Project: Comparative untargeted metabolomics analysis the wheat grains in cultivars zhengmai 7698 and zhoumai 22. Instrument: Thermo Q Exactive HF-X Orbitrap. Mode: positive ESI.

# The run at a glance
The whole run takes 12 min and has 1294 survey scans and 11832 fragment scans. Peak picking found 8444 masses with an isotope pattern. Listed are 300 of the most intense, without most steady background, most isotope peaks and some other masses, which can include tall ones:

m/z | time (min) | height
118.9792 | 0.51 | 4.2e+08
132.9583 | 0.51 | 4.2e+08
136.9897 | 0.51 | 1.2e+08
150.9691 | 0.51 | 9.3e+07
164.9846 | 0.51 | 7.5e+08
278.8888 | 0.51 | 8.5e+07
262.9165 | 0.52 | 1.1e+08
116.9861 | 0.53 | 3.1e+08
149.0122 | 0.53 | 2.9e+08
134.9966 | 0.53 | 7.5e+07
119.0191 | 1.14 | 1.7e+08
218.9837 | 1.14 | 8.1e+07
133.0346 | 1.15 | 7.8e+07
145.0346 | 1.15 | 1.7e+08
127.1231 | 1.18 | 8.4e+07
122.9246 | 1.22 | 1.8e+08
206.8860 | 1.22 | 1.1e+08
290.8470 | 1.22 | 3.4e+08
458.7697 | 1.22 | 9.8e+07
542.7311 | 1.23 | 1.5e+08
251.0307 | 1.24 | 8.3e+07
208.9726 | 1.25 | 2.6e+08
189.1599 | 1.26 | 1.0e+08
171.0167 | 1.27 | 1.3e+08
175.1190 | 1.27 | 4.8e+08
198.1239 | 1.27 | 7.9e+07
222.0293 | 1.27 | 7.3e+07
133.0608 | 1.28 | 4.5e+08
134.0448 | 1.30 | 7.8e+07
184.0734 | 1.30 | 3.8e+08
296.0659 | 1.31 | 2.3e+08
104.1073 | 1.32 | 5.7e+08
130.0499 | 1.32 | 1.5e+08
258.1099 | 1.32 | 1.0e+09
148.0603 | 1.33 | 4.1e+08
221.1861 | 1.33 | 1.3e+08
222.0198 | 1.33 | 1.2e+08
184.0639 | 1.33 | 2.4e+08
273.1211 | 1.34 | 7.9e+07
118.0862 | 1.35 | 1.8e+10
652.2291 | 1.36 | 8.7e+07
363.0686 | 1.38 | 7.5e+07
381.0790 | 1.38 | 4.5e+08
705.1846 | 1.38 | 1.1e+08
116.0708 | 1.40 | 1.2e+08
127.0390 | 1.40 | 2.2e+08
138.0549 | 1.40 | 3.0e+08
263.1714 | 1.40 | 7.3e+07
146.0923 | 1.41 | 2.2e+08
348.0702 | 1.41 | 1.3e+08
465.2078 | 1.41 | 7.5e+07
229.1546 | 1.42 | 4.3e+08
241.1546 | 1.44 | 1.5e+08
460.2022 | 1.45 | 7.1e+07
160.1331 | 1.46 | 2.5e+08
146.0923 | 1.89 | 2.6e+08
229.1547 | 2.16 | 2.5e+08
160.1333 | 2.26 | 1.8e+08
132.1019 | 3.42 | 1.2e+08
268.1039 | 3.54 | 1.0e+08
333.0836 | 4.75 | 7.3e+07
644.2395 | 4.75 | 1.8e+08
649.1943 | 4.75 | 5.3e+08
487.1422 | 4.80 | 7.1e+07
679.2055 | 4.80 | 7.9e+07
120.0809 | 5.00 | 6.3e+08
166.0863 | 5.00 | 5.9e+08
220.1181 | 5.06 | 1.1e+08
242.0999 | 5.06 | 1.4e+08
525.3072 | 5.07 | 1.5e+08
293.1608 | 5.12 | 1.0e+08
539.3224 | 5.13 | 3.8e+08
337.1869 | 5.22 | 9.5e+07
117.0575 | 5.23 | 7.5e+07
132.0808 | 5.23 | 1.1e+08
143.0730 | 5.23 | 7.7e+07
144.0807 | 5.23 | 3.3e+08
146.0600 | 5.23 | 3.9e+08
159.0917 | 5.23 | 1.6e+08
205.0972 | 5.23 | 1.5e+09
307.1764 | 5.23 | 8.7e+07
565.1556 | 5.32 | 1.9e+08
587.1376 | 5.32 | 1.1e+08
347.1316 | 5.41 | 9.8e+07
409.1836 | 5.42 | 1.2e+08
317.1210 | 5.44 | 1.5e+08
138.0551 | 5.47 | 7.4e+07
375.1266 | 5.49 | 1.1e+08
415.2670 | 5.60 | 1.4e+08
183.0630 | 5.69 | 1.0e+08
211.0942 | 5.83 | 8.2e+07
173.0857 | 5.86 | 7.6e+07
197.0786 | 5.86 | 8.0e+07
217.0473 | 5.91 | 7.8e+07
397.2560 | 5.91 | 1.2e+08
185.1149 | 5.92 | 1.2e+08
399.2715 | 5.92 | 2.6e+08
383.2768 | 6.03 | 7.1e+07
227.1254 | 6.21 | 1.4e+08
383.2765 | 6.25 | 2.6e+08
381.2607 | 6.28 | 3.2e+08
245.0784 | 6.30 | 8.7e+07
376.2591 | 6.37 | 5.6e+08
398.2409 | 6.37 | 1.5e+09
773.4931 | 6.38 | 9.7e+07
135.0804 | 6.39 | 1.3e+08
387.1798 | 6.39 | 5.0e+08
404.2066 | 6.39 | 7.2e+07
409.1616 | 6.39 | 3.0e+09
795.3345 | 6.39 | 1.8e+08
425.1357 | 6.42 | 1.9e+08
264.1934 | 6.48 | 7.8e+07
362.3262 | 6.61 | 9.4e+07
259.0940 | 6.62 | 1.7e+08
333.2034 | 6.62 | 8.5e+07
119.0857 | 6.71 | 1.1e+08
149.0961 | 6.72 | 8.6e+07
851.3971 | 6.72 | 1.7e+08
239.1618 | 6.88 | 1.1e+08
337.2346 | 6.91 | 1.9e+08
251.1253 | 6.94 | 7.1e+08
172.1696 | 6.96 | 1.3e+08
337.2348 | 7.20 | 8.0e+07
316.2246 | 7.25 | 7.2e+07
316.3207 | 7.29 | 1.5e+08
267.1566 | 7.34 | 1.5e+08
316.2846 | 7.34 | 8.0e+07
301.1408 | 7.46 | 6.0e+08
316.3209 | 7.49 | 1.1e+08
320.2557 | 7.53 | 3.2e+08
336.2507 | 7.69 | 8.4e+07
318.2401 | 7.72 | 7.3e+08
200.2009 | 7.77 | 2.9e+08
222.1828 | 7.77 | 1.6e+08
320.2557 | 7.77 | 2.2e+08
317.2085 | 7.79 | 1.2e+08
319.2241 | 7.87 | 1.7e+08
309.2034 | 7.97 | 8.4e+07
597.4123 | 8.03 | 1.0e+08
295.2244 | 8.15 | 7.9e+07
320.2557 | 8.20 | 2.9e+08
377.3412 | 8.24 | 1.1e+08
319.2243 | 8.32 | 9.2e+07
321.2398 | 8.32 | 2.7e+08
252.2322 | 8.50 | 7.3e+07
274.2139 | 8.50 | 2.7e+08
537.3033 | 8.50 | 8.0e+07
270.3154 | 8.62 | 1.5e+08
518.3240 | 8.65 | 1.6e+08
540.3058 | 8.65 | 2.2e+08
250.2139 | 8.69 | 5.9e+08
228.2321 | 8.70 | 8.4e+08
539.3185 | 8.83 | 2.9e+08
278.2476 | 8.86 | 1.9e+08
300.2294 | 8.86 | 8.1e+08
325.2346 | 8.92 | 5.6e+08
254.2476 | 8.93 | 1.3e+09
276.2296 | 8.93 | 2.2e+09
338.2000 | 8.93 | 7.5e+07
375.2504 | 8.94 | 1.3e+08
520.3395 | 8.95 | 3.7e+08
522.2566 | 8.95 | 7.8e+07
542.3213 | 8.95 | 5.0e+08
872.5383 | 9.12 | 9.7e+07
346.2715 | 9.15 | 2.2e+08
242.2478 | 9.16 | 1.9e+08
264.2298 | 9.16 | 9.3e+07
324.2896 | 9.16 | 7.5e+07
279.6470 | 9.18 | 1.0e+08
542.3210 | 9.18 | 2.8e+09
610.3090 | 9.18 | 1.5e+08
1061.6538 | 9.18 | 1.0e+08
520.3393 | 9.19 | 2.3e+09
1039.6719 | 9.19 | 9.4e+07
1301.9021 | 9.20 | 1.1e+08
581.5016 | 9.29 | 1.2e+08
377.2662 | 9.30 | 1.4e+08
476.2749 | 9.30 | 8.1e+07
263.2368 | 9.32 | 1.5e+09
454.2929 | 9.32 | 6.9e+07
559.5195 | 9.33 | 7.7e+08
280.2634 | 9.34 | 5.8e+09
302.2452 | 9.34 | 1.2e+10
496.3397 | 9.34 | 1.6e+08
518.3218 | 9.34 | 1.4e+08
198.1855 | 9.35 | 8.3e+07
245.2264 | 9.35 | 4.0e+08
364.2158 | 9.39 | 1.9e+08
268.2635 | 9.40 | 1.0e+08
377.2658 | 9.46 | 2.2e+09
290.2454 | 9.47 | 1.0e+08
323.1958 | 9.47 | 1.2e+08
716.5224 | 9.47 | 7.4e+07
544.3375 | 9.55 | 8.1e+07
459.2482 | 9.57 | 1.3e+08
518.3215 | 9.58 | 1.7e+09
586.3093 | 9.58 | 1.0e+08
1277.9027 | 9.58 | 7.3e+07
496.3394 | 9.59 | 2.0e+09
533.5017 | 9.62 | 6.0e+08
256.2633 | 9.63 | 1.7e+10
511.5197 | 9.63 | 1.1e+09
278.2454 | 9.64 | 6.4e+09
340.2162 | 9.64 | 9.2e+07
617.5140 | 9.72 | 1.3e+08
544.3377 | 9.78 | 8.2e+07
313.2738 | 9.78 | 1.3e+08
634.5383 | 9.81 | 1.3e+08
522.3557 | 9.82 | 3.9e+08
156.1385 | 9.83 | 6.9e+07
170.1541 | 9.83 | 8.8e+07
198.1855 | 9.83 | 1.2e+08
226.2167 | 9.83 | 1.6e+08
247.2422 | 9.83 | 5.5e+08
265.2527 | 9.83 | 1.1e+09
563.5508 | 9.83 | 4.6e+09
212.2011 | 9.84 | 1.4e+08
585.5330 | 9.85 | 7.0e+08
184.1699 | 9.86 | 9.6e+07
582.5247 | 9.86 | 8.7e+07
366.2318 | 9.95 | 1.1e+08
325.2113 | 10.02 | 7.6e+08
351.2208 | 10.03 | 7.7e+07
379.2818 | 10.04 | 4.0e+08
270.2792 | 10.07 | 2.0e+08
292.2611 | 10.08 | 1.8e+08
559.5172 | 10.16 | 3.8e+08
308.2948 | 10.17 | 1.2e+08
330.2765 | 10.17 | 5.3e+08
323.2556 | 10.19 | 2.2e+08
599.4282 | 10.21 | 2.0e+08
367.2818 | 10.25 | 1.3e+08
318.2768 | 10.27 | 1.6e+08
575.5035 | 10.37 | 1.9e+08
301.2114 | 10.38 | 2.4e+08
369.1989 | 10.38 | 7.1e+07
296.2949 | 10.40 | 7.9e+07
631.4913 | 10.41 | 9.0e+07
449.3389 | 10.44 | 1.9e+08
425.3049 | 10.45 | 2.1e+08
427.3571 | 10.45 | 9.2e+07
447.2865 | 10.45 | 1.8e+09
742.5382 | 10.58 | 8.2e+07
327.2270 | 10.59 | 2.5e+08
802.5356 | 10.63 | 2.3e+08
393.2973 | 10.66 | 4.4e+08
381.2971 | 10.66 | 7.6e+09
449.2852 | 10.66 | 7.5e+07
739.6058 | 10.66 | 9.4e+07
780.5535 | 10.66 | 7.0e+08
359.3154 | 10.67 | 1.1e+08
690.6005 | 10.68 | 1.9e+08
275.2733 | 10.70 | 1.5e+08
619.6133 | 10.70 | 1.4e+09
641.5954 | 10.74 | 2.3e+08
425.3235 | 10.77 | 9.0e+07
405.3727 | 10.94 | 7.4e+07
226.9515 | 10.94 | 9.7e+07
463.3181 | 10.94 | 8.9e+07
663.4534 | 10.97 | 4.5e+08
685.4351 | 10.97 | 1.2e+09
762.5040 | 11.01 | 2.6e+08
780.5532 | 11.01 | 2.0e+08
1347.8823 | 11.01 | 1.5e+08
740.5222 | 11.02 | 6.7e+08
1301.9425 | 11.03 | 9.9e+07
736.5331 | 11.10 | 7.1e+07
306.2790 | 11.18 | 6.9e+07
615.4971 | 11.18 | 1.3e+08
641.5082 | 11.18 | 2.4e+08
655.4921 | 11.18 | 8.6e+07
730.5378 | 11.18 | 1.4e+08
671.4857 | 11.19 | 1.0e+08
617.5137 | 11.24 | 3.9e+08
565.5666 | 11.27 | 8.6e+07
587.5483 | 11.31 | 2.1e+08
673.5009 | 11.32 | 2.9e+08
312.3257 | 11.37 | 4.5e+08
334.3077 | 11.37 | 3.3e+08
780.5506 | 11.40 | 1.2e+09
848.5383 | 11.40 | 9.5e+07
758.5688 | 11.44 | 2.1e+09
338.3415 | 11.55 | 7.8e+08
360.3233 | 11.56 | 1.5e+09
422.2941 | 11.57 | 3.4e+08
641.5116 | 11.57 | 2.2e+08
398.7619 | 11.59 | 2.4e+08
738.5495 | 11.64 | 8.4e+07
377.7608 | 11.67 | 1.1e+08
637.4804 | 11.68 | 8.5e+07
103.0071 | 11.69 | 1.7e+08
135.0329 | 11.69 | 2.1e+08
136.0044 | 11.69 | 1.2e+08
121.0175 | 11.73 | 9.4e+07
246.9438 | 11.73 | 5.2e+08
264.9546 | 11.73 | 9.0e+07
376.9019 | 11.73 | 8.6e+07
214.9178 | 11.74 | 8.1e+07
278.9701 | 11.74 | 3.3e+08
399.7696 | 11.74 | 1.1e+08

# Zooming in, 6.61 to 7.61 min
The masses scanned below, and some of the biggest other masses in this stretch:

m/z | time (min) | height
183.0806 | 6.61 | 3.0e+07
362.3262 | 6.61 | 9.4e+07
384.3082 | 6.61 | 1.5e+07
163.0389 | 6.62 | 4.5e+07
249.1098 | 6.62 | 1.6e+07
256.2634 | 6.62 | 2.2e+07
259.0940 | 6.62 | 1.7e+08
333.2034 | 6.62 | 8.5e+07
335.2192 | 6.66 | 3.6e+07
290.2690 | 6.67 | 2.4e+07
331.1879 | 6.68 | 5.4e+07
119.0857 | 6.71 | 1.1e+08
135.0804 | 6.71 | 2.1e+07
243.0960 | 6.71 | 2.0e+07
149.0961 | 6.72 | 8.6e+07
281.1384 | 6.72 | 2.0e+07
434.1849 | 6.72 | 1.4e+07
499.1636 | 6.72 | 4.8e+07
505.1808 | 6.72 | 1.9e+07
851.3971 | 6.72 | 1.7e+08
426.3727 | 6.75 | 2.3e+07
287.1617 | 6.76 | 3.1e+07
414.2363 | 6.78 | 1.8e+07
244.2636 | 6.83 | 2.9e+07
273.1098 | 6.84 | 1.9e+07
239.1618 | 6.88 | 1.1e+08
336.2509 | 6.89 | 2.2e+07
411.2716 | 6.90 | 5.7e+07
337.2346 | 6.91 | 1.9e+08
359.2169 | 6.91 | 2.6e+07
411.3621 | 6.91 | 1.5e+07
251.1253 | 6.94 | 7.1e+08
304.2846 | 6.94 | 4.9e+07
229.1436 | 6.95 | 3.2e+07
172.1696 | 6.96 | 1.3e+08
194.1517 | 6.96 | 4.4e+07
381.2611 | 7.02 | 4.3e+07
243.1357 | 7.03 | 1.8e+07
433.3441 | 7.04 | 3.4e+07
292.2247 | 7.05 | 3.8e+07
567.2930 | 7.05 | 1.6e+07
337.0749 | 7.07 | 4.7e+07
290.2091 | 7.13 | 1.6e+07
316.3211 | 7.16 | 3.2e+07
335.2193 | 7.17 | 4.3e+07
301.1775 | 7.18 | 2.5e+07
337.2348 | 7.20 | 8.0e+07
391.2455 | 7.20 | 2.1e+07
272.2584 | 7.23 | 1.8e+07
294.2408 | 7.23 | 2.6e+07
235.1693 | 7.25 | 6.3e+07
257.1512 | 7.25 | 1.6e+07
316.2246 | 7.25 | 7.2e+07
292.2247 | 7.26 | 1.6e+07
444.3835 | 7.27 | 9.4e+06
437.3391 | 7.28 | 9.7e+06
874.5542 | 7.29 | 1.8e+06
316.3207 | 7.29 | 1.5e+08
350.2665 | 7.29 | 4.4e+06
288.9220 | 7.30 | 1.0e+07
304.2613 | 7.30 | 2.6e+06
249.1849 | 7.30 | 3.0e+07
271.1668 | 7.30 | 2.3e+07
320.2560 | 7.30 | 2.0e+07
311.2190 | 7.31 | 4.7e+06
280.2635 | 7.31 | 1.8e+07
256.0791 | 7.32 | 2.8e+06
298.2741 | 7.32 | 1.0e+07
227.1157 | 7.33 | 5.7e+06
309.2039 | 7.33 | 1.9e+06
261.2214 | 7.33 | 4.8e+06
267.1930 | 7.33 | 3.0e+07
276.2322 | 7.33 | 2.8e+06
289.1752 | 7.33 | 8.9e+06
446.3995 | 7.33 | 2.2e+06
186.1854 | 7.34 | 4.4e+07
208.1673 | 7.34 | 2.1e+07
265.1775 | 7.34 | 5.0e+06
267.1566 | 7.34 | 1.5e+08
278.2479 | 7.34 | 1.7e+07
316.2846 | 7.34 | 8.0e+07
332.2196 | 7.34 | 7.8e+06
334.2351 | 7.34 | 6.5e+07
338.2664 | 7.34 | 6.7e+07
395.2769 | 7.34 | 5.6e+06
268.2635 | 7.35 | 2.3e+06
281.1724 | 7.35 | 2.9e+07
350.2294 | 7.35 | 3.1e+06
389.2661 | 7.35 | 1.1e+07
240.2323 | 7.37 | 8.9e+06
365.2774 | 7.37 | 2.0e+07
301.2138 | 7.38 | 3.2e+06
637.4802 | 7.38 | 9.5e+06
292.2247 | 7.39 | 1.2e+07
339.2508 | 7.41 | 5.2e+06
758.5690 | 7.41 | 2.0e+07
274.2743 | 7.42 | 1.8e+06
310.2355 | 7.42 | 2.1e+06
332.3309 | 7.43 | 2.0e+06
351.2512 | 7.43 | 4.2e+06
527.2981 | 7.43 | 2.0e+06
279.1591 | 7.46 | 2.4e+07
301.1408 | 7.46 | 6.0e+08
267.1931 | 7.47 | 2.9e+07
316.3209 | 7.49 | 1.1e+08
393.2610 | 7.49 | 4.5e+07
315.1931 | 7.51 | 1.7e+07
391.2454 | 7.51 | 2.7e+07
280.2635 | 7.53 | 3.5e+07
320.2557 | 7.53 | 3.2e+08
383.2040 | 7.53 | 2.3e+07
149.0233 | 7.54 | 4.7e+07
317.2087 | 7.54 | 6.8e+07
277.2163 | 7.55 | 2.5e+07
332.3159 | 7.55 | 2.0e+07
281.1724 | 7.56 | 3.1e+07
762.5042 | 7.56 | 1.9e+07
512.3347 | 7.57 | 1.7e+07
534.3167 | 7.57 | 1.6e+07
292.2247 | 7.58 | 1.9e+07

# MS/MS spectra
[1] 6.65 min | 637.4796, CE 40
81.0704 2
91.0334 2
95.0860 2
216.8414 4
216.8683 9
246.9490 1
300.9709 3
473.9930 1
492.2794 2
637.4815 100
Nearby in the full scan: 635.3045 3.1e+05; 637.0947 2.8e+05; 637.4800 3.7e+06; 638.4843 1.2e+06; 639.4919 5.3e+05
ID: Fragments with one fitting formula: 95.0860 C7H11+, 81.0704 C6H9+. No confident formula. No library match.

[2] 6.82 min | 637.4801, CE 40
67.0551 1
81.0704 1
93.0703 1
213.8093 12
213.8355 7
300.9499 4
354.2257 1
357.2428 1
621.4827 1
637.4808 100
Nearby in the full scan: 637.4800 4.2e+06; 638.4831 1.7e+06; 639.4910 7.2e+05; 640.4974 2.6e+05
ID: Fragments with one fitting formula: 93.0703 C7H9+, 81.0704 C6H9+, 67.0551 C5H7+. No confident formula. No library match.

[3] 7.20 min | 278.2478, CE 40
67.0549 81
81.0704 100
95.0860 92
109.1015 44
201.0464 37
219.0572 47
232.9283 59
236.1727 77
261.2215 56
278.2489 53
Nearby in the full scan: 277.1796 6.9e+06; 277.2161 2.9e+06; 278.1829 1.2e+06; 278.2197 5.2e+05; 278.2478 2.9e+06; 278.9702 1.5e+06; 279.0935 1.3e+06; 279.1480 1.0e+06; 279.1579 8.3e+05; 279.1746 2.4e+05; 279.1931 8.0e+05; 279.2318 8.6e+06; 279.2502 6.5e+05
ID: Best ion formula, uncertain: C18H32NO+. The spectrum may be mixed.
Peak assignments: m/z 67.0549 C5H7+ | m/z 81.0704 C6H9+ loss of C12H23NO | m/z 95.0860 C7H11+ loss of C11H21NO | m/z 109.1015 C8H13+ loss of C10H19NO | m/z 261.2215 C18H29O+ loss of NH3 | m/z 278.2489 C18H32NO+ (precursor)

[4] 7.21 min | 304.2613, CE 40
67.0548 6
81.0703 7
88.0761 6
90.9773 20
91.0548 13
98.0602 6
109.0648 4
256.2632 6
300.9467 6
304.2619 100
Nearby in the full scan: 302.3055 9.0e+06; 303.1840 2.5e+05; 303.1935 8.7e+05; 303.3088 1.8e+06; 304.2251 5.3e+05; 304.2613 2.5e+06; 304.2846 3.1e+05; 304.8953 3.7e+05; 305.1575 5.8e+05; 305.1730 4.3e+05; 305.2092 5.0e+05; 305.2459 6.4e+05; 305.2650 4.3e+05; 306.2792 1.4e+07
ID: Composition C18H35NNaO+; not identified further. Likely class: Fatty Acyls. Another ion of the same compound would help confirm this.
Peak assignments: m/z 67.0548 C5H7+ | m/z 81.0703 C6H9+ | m/z 88.0761 C4H10NO+ | m/z 91.0548 C7H7+ | m/z 98.0602 C5H8NO+ | m/z 109.0648 C7H9O+ | m/z 256.2632 C16H34NO+ loss of C2HNa | m/z 304.2619 C18H35NNaO+ (precursor)

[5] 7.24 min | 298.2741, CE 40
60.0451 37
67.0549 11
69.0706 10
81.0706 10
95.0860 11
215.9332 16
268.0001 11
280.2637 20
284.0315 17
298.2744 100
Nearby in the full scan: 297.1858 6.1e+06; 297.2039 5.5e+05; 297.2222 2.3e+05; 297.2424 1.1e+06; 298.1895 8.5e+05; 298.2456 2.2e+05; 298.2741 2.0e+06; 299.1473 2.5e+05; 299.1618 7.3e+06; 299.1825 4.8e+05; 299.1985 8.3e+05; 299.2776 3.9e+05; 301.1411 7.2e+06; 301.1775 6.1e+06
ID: Composition C18H36NO2+; not identified further.
Peak assignments: m/z 60.0451 C2H6NO+ | m/z 67.0549 C5H7+ | m/z 69.0706 C5H9+ | m/z 81.0706 C6H9+ | m/z 95.0860 C7H11+ | m/z 280.2637 C18H34NO+ loss of H2O | m/z 298.2744 C18H36NO2+ (precursor)

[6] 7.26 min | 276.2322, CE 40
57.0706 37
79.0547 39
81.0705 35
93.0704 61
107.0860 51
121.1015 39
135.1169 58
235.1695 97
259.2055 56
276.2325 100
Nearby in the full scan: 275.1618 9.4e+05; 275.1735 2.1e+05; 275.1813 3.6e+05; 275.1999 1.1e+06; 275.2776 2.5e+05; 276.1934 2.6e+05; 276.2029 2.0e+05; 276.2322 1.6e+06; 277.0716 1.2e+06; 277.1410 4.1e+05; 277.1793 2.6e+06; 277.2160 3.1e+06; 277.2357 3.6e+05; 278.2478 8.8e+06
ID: Composition C18H30NO+; not identified further.
Peak assignments: m/z 57.0706 C4H9+ | m/z 79.0547 C6H7+ loss of C12H23NO | m/z 81.0705 C6H9+ loss of C12H21NO | m/z 93.0704 C7H9+ loss of C11H21NO | m/z 107.0860 C8H11+ loss of C10H19NO | m/z 121.1015 C9H13+ loss of C9H17NO | m/z 135.1169 C10H15+ loss of C8H15NO | m/z 259.2055 C18H27O+ loss of NH3 | m/z 276.2325 C18H30NO+ (precursor)

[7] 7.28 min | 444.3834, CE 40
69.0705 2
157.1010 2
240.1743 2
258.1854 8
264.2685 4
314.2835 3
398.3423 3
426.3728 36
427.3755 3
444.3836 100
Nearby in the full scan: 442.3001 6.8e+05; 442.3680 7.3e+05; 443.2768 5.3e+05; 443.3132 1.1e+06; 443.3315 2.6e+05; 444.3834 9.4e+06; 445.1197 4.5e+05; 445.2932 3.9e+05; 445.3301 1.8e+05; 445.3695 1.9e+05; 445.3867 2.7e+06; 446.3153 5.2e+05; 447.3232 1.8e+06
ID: Best ion formula, uncertain: C29H50NO2+.
Peak assignments: m/z 69.0705 C5H9+ | m/z 157.1010 C12H13+ | m/z 258.1854 C17H24NO+ loss of C12H26O | m/z 264.2685 C18H34N+ loss of C11H16O2 | m/z 398.3423 C27H44NO+ loss of C2H6O | m/z 426.3728 C29H48NO+ loss of H2O | m/z 444.3836 C29H50NO2+ (precursor)

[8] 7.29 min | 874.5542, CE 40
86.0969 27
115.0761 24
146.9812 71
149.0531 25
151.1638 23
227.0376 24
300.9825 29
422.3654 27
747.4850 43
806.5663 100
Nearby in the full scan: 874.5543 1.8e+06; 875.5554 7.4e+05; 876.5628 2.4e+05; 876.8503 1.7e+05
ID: Fragments with one fitting formula: 115.0761 C6H11O2+, 86.0969 C5H12N+. Often a marker: 86.0969 (leucine or isoleucine immonium); isomers are possible. No confident formula. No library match.

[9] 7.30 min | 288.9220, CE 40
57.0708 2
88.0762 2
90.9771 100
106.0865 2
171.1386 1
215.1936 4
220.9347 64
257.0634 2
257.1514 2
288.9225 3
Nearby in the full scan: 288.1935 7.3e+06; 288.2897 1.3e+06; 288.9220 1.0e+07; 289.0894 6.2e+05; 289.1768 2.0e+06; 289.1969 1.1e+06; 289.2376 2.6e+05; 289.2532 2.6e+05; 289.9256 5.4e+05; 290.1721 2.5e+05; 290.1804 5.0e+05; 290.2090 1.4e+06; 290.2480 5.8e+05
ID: Reads as inorganic or metal-containing ion. A better scan would help confirm this. The spectrum may be mixed.

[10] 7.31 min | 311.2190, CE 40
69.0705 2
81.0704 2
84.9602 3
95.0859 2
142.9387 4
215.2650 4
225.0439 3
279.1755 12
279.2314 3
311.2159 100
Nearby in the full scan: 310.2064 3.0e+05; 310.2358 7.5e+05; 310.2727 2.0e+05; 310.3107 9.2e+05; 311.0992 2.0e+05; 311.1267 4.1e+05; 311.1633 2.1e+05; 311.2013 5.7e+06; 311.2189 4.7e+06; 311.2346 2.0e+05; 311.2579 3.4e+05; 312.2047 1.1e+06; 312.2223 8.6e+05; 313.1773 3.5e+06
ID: Fragments with one fitting formula: 95.0859 C7H11+, 81.0704 C6H9+, 69.0705 C5H9+. No confident formula. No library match. The spectrum may be mixed.

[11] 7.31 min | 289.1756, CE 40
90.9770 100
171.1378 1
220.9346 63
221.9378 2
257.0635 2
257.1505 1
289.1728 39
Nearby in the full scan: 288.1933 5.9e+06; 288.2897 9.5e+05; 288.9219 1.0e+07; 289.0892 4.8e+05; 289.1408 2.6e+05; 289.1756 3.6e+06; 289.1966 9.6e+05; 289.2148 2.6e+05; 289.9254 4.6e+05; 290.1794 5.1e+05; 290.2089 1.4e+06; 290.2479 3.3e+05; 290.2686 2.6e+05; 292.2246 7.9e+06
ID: Reads as inorganic or metal-containing ion. A better scan would help confirm this. The spectrum may be mixed.

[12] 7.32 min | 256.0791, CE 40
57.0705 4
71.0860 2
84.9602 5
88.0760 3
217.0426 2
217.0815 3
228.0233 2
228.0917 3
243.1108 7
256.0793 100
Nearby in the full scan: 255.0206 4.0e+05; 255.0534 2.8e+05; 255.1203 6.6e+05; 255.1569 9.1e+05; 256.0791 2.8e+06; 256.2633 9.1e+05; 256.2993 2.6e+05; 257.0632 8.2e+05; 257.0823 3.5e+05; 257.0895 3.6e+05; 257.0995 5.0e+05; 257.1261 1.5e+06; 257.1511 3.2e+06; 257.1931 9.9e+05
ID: Fragments with one fitting formula: 88.0760 C4H10NO+, 71.0860 C5H11+, 57.0705 C4H9+. No confident formula. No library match.

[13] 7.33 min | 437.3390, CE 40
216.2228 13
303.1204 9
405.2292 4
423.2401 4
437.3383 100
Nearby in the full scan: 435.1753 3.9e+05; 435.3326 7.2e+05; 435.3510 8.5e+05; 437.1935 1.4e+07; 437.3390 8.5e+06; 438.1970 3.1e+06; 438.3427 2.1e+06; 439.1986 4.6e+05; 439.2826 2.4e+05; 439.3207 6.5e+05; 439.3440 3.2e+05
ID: Composition C28H46NaO2+; not identified further. Another ion of the same compound would help confirm this. The spectrum may be mixed.

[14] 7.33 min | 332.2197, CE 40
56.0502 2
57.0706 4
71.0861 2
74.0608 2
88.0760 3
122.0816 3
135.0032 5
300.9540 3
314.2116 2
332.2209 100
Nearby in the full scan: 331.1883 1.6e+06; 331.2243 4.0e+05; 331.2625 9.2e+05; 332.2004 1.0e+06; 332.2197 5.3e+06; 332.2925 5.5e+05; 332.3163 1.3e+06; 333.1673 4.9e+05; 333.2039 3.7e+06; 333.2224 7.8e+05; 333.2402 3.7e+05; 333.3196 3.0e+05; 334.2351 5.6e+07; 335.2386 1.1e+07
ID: Fragments with one fitting formula: 122.0816 C4H12NO3+, 88.0760 C4H10NO+, 74.0608 C3H8NO+, 71.0861 C5H11+, 57.0706 C4H9+, 56.0502 C3H6N+. No confident formula. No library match.

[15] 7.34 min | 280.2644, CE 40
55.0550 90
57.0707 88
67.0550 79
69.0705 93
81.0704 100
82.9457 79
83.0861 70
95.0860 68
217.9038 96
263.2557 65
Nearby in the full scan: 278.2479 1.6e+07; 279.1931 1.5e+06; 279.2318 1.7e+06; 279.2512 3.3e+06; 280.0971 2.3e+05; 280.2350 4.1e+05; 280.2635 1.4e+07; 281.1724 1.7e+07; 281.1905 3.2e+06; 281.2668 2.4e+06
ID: Tentatively the lipid SPB 18:2;O2 (C18H35NO2, [M+H-H2O]+). A better scan would help confirm this.
Peak assignments: m/z 55.0550 C4H7+ | m/z 57.0707 C4H9+ | m/z 67.0550 C5H7+ | m/z 69.0705 C5H9+ | m/z 81.0704 C6H9+ loss of C12H25NO | m/z 83.0861 C6H11+ loss of C12H23NO | m/z 95.0860 C7H11+ loss of C11H23NO

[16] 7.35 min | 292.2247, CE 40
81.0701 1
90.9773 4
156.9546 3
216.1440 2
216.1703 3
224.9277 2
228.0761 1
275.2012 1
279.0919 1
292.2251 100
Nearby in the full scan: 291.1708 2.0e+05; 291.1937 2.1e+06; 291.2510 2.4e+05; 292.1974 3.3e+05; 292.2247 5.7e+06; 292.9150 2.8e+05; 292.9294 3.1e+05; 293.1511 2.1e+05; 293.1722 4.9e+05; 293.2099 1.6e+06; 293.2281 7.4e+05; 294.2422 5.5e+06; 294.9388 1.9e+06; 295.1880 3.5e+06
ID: Fragments with one fitting formula: 81.0701 C6H9+. No confident formula. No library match.

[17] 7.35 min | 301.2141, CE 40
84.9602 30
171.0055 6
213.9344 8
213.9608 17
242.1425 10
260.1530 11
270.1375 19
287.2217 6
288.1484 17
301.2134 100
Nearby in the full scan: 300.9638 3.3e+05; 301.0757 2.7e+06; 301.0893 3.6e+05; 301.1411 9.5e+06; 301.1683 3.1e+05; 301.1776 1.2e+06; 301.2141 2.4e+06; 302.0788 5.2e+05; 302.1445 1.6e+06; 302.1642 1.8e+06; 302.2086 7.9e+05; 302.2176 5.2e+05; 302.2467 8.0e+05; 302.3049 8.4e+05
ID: Composition C18H30NaO2+; not identified further. Another ion of the same compound would help confirm this. The spectrum may be mixed.

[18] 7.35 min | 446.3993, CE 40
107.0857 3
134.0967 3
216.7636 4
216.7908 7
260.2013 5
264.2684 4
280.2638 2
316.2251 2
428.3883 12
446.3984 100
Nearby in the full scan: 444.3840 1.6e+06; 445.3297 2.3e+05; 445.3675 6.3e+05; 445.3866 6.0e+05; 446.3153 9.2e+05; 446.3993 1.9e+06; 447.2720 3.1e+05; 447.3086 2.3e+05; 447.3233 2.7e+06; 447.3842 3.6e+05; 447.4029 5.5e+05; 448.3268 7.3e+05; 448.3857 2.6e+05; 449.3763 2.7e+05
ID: [M+H-H2O]+ of Cer 29:3;O2, C29H53NO3 (rule-based lipid annotation). Only the total of carbons and double bonds is known.
Peak assignments: m/z 107.0857 C8H11+ | m/z 134.0967 C9H12N+ | m/z 260.2013 C17H26NO+ loss of C12H26O | m/z 264.2684 C18H34N+ loss of C11H18O2 | m/z 280.2638 C18H34NO+ loss of C11H18O | m/z 428.3883 C29H50NO+ loss of H2O | m/z 446.3984 C29H52NO2+ (precursor)

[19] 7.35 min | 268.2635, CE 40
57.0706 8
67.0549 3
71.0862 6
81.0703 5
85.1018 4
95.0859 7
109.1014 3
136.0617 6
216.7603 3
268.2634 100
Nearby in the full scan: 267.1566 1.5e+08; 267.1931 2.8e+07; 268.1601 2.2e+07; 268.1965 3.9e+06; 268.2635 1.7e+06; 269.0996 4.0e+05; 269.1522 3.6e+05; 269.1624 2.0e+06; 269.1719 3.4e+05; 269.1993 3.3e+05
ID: Composition C17H34NO+; not identified further.
Peak assignments: m/z 57.0706 C4H9+ | m/z 67.0549 C5H7+ | m/z 71.0862 C5H11+ loss of C12H23NO | m/z 81.0703 C6H9+ loss of C11H25NO | m/z 85.1018 C6H13+ loss of C11H21NO | m/z 95.0859 C7H11+ loss of C10H23NO | m/z 109.1014 C8H13+ loss of C9H21NO | m/z 268.2634 C17H34NO+ (precursor)

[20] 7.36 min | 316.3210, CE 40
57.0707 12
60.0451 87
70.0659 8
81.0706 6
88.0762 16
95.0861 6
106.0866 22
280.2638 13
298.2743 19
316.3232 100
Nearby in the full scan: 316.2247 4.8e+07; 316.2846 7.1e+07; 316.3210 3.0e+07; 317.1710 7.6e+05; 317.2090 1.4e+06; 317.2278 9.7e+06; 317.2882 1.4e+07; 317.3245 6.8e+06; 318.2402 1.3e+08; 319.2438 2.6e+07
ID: Composition C19H42NO2+; not identified further.
Peak assignments: m/z 57.0707 C4H9+ | m/z 81.0706 C6H9+ | m/z 95.0861 C7H11+ | m/z 316.3232 C19H42NO2+ (precursor)

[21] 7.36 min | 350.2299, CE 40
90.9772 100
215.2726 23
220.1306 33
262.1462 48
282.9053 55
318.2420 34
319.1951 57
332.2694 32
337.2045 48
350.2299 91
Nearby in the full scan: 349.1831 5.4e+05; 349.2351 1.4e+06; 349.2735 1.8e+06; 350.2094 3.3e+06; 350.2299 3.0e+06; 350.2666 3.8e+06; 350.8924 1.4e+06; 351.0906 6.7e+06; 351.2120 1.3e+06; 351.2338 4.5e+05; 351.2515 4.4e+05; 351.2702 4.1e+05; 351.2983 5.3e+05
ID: Best ion formula, uncertain: C18H33NNaO4+. Another ion of the same compound would help confirm this. The spectrum may be mixed.

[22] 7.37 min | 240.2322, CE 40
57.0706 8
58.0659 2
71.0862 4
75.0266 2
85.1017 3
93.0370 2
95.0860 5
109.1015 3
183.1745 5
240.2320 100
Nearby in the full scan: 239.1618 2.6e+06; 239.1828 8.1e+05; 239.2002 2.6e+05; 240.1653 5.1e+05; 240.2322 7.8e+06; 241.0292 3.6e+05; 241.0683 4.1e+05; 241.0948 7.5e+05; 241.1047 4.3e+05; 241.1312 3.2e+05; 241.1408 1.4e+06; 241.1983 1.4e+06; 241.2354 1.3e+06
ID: Composition C15H30NO+; not identified further. May be an in-source fragment.
Peak assignments: m/z 57.0706 C4H9+ loss of C11H21NO | m/z 58.0659 C3H8N+ loss of C12H22O | m/z 71.0862 C5H11+ loss of C10H19NO | m/z 85.1017 C6H13+ loss of C9H17NO | m/z 95.0860 C7H11+ loss of C8H19NO | m/z 109.1015 C8H13+ loss of C7H17NO | m/z 183.1745 C12H23O+ loss of C3H7N | m/z 240.2320 C15H30NO+ (precursor)

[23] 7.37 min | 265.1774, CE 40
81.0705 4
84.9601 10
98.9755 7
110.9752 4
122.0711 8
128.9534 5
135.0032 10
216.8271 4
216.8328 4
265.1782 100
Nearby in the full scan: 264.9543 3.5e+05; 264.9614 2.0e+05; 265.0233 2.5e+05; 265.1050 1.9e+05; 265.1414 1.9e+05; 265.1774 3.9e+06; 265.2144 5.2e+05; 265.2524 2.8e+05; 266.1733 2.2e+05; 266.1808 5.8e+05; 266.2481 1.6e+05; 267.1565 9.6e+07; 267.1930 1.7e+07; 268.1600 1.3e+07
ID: Best ion formula, uncertain: C14H26NaO3+.

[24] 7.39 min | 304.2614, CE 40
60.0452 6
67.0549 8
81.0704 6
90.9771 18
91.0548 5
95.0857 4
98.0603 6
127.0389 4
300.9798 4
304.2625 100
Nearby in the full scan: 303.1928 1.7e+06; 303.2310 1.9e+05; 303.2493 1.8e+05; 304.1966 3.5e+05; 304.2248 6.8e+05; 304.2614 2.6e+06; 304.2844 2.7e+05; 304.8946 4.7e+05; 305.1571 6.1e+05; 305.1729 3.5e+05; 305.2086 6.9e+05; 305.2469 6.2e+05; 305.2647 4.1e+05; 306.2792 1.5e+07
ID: Composition C18H35NNaO+; not identified further. Likely class: Fatty Acyls. Another ion of the same compound would help confirm this.
Peak assignments: m/z 60.0452 C2H6NO+ | m/z 67.0549 C5H7+ | m/z 81.0704 C6H9+ | m/z 91.0548 C7H7+ | m/z 95.0857 C7H11+ | m/z 98.0603 C5H8NO+ | m/z 304.2625 C18H35NNaO+ (precursor)

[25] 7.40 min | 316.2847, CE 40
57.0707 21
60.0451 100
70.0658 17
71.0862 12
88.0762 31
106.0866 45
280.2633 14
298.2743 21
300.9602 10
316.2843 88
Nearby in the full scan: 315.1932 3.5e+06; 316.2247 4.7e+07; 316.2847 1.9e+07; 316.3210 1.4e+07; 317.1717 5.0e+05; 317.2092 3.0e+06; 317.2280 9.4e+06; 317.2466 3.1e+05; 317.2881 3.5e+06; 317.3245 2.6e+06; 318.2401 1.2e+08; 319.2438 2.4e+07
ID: Likely formula C18H37NO3 ([M+H]+, ion C18H38NO3+). The spectrum may be mixed.
Peak assignments: m/z 57.0707 C4H9+ | m/z 60.0451 C2H6NO+ | m/z 70.0658 C4H8N+ | m/z 71.0862 C5H11+ | m/z 88.0762 C4H10NO+ | m/z 106.0866 C4H12NO2+ | m/z 280.2633 C18H34NO+ loss of 2 H2O | m/z 298.2743 C18H36NO2+ loss of H2O | m/z 316.2843 C18H38NO3+ (precursor)
Chance of each structure for C18H37NO3 [M+H]+: 2-(hydroxymethyl)-5-tridecylpyrrolidine-3,4-diol, CCCCCCCCCCCCCC1NC(CO)C(O)C1O, p=10% | none of these, p=90%

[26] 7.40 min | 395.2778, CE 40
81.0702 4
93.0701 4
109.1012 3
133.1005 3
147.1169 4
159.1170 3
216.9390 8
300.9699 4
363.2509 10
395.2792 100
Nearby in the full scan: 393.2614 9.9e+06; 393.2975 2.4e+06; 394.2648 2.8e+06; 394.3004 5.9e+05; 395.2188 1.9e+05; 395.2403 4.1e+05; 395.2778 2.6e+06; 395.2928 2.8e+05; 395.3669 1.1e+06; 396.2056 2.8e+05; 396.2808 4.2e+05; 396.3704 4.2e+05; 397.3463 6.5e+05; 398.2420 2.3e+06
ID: Fragments with one fitting formula: 159.1170 C12H15+, 147.1169 C11H15+, 109.1012 C8H13+, 93.0701 C7H9+, 81.0702 C6H9+. No confident formula. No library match.

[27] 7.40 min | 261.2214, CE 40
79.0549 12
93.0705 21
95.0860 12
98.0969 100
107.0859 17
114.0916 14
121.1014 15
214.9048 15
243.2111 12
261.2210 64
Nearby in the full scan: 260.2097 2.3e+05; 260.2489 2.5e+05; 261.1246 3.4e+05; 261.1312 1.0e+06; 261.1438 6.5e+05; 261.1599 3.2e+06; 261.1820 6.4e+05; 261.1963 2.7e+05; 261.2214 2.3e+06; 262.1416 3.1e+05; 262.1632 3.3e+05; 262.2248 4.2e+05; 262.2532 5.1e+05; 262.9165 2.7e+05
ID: Composition C18H29O+; not identified further. The spectrum may be mixed.

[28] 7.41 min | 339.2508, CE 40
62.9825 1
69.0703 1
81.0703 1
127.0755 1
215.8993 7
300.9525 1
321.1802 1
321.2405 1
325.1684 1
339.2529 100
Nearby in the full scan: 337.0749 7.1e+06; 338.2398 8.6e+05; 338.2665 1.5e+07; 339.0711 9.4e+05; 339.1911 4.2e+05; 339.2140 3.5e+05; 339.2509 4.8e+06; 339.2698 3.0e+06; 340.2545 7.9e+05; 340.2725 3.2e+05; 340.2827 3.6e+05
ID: Fragments with one fitting formula: 127.0755 C7H11O2+, 81.0703 C6H9+, 69.0703 C5H9+. No confident formula. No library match. The spectrum may be mixed.

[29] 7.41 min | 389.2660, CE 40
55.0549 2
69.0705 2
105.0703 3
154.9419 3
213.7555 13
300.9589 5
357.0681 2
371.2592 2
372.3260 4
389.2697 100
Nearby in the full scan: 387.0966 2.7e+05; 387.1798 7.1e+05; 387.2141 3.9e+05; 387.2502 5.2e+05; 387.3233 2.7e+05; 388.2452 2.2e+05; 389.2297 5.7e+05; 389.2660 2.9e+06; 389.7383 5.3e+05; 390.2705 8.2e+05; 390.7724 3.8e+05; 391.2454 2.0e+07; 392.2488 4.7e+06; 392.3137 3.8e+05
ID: Fragments with one fitting formula: 105.0703 C8H9+, 69.0705 C5H9+, 55.0549 C4H7+. No confident formula. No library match.

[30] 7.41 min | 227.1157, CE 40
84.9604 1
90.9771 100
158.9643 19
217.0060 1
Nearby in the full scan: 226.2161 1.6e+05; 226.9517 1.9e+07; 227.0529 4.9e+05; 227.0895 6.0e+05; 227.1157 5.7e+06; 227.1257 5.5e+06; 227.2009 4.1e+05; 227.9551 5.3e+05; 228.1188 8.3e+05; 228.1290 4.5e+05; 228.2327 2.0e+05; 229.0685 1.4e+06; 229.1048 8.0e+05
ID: Composition C12H16N2NaO+; not identified further. Another ion of the same compound would help confirm this. Some main peaks are unassigned, so the spectrum may be mixed. The spectrum may be mixed.

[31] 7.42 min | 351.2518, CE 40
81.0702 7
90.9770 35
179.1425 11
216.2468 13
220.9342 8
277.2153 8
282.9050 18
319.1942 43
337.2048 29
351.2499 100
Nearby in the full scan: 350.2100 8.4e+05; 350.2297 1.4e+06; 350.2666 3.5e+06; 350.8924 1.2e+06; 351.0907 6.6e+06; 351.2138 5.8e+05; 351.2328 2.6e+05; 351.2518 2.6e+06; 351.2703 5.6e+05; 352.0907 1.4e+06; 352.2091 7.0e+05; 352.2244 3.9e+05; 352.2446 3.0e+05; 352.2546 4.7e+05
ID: Fragments with one fitting formula: 81.0702 C6H9+. No confident formula. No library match. The spectrum may be mixed.

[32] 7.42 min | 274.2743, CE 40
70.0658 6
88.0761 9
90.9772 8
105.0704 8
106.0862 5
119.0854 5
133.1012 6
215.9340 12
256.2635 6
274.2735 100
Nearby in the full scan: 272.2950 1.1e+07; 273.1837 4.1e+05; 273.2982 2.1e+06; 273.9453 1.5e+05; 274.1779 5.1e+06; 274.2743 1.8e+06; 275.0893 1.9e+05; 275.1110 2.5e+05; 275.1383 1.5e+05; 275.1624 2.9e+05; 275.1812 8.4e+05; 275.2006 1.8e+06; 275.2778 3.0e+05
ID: Composition C16H36NO2+; not identified further. The spectrum may be mixed.

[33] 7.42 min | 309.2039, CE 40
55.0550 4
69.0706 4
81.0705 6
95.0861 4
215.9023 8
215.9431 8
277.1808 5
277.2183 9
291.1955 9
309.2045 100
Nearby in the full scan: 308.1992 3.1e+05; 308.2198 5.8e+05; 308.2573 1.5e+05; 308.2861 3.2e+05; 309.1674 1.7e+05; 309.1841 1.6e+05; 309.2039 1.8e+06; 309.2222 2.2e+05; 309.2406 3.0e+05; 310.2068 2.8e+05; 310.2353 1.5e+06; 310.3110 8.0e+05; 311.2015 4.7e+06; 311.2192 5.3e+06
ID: Best ion formula, uncertain: C16H30NaO4+. This spectrum alone may not be enough to confirm it.

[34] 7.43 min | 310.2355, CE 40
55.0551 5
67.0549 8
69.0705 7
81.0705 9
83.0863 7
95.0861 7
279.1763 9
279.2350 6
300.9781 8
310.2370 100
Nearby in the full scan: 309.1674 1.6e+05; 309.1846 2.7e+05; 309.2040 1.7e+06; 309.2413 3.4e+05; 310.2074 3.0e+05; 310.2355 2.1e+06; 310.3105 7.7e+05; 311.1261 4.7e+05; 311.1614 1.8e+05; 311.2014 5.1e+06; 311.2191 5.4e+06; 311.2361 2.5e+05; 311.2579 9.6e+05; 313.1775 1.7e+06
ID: Fragments with one fitting formula: 95.0861 C7H11+, 83.0863 C6H11+, 81.0705 C6H9+, 69.0705 C5H9+, 67.0549 C5H7+, 55.0551 C4H7+. No confident formula. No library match.

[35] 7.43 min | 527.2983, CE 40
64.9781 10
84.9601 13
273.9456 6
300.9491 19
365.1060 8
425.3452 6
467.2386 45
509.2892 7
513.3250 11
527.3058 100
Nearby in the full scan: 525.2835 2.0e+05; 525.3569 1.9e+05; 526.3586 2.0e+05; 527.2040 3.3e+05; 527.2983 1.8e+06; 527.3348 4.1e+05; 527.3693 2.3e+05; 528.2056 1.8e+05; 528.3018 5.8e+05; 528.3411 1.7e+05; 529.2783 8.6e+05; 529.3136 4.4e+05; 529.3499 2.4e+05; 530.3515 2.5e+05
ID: Mass differences fit H2O to 509.2892. No confident formula. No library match.

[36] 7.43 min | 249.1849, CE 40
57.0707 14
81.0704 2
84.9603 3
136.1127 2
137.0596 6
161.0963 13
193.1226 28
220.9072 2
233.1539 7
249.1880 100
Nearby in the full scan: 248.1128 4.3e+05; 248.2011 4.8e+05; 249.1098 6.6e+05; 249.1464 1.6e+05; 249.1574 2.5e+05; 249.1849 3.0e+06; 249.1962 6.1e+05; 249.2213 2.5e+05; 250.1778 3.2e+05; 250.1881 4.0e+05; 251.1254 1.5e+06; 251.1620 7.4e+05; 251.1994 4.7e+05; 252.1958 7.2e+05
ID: Mass differences fit C4H8 to 193.1226. Ranked ion formulas (unconfirmed): C16H25O2+ 0.84. If C16H25O2+: fragment formulas: 233.1539 C15H21O2+, 193.1226 C12H17O2+, 161.0963 C11H13O+, 137.0596 C8H9O2+, 81.0704 C6H9+, 57.0707 C4H9+. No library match.

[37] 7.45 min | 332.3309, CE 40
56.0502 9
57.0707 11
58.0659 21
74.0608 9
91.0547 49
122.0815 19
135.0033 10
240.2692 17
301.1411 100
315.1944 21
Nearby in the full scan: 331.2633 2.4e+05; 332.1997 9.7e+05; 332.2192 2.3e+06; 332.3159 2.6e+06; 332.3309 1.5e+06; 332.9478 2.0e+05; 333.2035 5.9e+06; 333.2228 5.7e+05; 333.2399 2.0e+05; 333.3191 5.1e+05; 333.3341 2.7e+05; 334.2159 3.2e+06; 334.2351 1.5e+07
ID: Fragments with one fitting formula: 122.0815 C4H12NO3+, 91.0547 C7H7+, 74.0608 C3H8NO+, 58.0659 C3H8N+, 57.0707 C4H9+, 56.0502 C3H6N+. Often a marker: 91.0547 (benzyl or tropylium); isomers are possible. No confident formula. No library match. The spectrum may be mixed.

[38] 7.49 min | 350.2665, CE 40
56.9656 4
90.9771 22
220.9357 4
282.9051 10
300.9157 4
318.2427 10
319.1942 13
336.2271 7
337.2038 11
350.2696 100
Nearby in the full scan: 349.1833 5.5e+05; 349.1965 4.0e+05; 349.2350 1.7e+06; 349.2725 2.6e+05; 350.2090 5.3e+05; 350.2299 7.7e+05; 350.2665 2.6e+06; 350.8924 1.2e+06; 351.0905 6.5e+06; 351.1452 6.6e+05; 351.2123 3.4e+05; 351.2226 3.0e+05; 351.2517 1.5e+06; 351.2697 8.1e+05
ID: Best ion formula, uncertain: C19H37NNaO3+. Another ion of the same compound would help confirm this.

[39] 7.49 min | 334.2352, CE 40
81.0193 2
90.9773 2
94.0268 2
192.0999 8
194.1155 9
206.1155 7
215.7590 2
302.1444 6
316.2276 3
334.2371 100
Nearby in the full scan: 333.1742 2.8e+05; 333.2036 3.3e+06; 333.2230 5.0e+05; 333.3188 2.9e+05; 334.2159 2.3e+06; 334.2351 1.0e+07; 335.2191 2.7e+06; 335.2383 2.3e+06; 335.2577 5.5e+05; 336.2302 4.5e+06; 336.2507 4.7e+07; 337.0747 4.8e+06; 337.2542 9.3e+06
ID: No confident formula. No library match.

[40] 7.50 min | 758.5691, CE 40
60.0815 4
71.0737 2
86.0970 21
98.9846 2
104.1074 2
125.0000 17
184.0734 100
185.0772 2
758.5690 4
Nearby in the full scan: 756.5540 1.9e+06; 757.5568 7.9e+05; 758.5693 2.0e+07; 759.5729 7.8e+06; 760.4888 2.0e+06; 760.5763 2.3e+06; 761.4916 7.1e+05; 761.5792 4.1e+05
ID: [M+H]+ of PC 34:2, C42H80NO8P (rule-based lipid annotation). Only the total of carbons and double bonds is known.
Peak assignments: m/z 86.0970 C5H12N+ | m/z 125.0000 C2H6O4P+ | m/z 184.0734 C5H15NO4P+ | m/z 758.5690 C42H81NO8P+ (precursor)

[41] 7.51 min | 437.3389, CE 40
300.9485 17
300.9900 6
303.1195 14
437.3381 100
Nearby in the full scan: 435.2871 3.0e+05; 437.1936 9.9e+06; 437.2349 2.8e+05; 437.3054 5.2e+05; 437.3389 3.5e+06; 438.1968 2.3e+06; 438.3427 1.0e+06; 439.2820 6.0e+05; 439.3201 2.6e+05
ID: Composition C28H46NaO2+; not identified further. Another ion of the same compound would help confirm this. The spectrum may be mixed.

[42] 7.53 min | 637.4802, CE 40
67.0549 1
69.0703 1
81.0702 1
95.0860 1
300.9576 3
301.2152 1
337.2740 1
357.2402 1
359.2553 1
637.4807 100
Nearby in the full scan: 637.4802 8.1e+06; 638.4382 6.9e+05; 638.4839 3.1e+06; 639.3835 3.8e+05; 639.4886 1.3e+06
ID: Best ion formula, uncertain: C39H66NaO5+.
Peak assignments: m/z 67.0549 C5H7+ | m/z 69.0703 C5H9+ | m/z 81.0702 C6H9+ | m/z 95.0860 C7H11+ | m/z 301.2152 C18H30NaO2+ | m/z 337.2740 C21H37O3+ | m/z 357.2402 C21H34NaO3+ | m/z 359.2553 C21H36NaO3+ | m/z 637.4807 C39H66NaO5+ (precursor)

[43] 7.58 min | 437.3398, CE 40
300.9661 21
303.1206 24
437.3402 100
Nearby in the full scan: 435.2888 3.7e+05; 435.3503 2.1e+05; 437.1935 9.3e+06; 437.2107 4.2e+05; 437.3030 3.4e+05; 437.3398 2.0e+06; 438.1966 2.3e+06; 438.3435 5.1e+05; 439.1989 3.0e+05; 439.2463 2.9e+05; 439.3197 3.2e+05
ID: Composition C28H46NaO2+; not identified further. Another ion of the same compound would help confirm this. The spectrum may be mixed.

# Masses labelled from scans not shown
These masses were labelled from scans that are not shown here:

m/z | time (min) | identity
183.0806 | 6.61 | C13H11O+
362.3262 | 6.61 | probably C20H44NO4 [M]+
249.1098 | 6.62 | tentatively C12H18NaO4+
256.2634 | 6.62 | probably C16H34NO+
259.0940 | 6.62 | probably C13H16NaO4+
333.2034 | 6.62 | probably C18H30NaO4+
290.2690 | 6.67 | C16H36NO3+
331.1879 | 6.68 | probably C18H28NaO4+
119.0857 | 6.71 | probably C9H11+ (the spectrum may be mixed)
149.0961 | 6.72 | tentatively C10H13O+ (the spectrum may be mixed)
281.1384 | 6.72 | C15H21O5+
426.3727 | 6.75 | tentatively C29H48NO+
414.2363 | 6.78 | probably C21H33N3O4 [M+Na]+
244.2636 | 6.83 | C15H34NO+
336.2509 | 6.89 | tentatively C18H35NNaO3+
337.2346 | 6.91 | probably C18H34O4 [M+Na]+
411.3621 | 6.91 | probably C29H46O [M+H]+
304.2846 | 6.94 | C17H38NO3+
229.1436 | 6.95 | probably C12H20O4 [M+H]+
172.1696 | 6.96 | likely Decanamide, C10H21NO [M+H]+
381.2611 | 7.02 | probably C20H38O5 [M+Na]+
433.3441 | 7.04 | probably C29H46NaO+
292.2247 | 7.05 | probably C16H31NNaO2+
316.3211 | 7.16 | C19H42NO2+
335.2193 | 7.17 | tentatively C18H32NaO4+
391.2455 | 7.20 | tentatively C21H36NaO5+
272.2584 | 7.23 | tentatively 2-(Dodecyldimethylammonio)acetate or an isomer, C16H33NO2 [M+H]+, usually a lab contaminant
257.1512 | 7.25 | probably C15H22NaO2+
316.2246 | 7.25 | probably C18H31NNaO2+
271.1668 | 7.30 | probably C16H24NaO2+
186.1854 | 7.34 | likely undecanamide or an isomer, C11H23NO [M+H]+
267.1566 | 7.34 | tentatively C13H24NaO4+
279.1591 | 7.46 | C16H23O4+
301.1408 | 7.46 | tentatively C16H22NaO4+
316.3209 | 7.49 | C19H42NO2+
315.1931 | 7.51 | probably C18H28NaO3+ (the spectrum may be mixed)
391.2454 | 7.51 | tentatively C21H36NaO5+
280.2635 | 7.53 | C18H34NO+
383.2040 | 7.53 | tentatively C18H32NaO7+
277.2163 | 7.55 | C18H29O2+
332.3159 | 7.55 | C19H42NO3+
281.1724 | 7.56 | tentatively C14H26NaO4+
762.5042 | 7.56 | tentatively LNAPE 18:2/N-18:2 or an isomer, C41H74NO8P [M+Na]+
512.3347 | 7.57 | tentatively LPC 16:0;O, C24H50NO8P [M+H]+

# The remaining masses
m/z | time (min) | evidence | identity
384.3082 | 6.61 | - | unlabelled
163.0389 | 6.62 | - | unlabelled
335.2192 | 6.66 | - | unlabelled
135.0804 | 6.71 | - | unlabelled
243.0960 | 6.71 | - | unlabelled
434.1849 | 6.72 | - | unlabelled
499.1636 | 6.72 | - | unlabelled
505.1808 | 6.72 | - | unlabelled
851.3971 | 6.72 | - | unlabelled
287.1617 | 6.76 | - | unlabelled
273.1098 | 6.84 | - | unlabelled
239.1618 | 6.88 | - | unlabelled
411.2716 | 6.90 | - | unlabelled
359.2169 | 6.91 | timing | probably [M+2Na-H]+ of the molecule that gives 337.2346 (C18H34O4)
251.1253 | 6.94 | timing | probably [M+Na]+ of the molecule that gives 229.1436 (C12H20O4)
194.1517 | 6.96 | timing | probably [M+Na]+ of the molecule that gives 172.1696 (likely Decanamide)
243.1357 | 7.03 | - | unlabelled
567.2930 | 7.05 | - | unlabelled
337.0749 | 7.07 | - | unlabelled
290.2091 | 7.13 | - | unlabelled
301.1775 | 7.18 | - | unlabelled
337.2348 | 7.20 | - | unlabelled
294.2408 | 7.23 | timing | probably [M+Na]+ of the molecule that gives 272.2584 (tentatively 2-(Dodecyldimethylammonio)acetate or an isomer), usually a lab contaminant
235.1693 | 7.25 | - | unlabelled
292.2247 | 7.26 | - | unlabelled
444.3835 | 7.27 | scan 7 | tentatively C29H50NO2+
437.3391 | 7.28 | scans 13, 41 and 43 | probably C28H46NaO2+ (the spectrum may be mixed)
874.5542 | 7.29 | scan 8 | unlabelled
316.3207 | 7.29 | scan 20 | C19H42NO2+
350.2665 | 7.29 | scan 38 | tentatively C19H37NNaO3+
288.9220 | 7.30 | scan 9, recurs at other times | probably an inorganic or metal-containing ion (perhaps background, or a peak's tail)
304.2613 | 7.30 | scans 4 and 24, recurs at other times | probably C18H35NNaO+ (perhaps background, or a peak's tail)
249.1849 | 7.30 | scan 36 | unlabelled
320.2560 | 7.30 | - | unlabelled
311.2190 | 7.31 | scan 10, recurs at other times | unlabelled (perhaps background, or a peak's tail)
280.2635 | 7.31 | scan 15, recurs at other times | tentatively SPB 18:2;O2, C18H35NO2 [M+H-H2O]+ (perhaps background, or a peak's tail)
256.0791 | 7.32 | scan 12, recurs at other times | unlabelled (perhaps background, or a peak's tail)
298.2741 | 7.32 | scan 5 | C18H36NO2+
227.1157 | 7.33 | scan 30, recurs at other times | probably C12H16N2NaO+ (the spectrum may be mixed) (perhaps background, or a peak's tail)
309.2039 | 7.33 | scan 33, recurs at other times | tentatively C16H30NaO4+ (perhaps background, or a peak's tail)
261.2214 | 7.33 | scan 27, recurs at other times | probably C18H29O+ (the spectrum may be mixed) (perhaps background, or a peak's tail)
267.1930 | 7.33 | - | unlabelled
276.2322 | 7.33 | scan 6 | C18H30NO+
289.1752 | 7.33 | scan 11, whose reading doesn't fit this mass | unlabelled
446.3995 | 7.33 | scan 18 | Cer 29:3;O2, C29H53NO3 [M+H-H2O]+
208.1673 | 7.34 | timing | probably [M+Na]+ of the molecule that gives 186.1854 (likely undecanamide or an isomer)
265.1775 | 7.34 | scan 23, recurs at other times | tentatively C14H26NaO3+ (perhaps background, or a peak's tail)
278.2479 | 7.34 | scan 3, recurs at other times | tentatively C18H32NO+ (the spectrum may be mixed) (perhaps background, or a peak's tail)
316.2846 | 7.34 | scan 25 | probably C18H37NO3 [M+H]+ (the spectrum may be mixed)
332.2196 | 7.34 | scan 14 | unlabelled
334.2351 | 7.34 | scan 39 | unlabelled
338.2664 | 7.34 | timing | probably [M+Na]+ of the molecule that gives 316.2846 (C18H37NO3)
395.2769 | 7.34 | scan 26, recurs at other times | unlabelled (perhaps background, or a peak's tail)
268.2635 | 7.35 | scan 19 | C17H34NO+
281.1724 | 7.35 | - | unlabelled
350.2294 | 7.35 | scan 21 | tentatively C18H33NNaO4+ (the spectrum may be mixed)
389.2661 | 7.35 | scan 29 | unlabelled
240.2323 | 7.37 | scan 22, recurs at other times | C15H30NO+ (perhaps background, or a peak's tail)
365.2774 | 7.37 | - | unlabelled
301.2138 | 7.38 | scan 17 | probably C18H30NaO2+ (the spectrum may be mixed)
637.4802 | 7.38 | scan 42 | tentatively C39H66NaO5+
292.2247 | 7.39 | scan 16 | unlabelled
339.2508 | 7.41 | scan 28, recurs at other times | unlabelled (perhaps background, or a peak's tail)
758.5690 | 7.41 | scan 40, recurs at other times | PC 34:2, C42H80NO8P [M+H]+ (perhaps background, or a peak's tail)
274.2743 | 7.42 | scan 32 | probably C16H36NO2+ (the spectrum may be mixed)
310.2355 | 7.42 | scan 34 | unlabelled
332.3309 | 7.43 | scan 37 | unlabelled
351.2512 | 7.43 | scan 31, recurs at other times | unlabelled (perhaps background, or a peak's tail)
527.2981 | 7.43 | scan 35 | unlabelled
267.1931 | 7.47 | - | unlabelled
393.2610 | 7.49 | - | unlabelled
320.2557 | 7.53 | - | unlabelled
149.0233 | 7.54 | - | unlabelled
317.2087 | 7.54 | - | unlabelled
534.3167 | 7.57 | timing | probably [M+Na]+ of the molecule that gives 512.3347 (tentatively LPC 16:0;O)
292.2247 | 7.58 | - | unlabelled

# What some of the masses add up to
- At 6.91 min, 2 masses probably come from one molecule, C18H34O4: 337.2346 [M+Na]+ and 359.2169 [M+2Na-H]+.
- At 6.95 min, 2 masses probably come from one molecule, C12H20O4: 229.1436 [M+H]+ and 251.1253 [M+Na]+.
- At 6.96 min, 2 masses probably come from one molecule, likely Decanamide (C10H21NO): 172.1696 [M+H]+ and 194.1517 [M+Na]+.
- At 7.23 min, 2 masses probably come from one molecule, tentatively 2-(Dodecyldimethylammonio)acetate or an isomer (C16H33NO2), usually a lab contaminant: 272.2584 [M+H]+ and 294.2408 [M+Na]+.
- At 7.34 min, 2 masses probably come from one molecule, likely undecanamide or an isomer (C11H23NO): 186.1854 [M+H]+ and 208.1673 [M+Na]+.
- At 7.34 min, 2 masses probably come from one molecule, C18H37NO3: 316.2846 [M+H]+ and 338.2664 [M+Na]+.
- At 7.57 min, 2 masses probably come from one molecule, tentatively LPC 16:0;O (C24H50NO8P): 512.3347 [M+H]+ and 534.3167 [M+Na]+.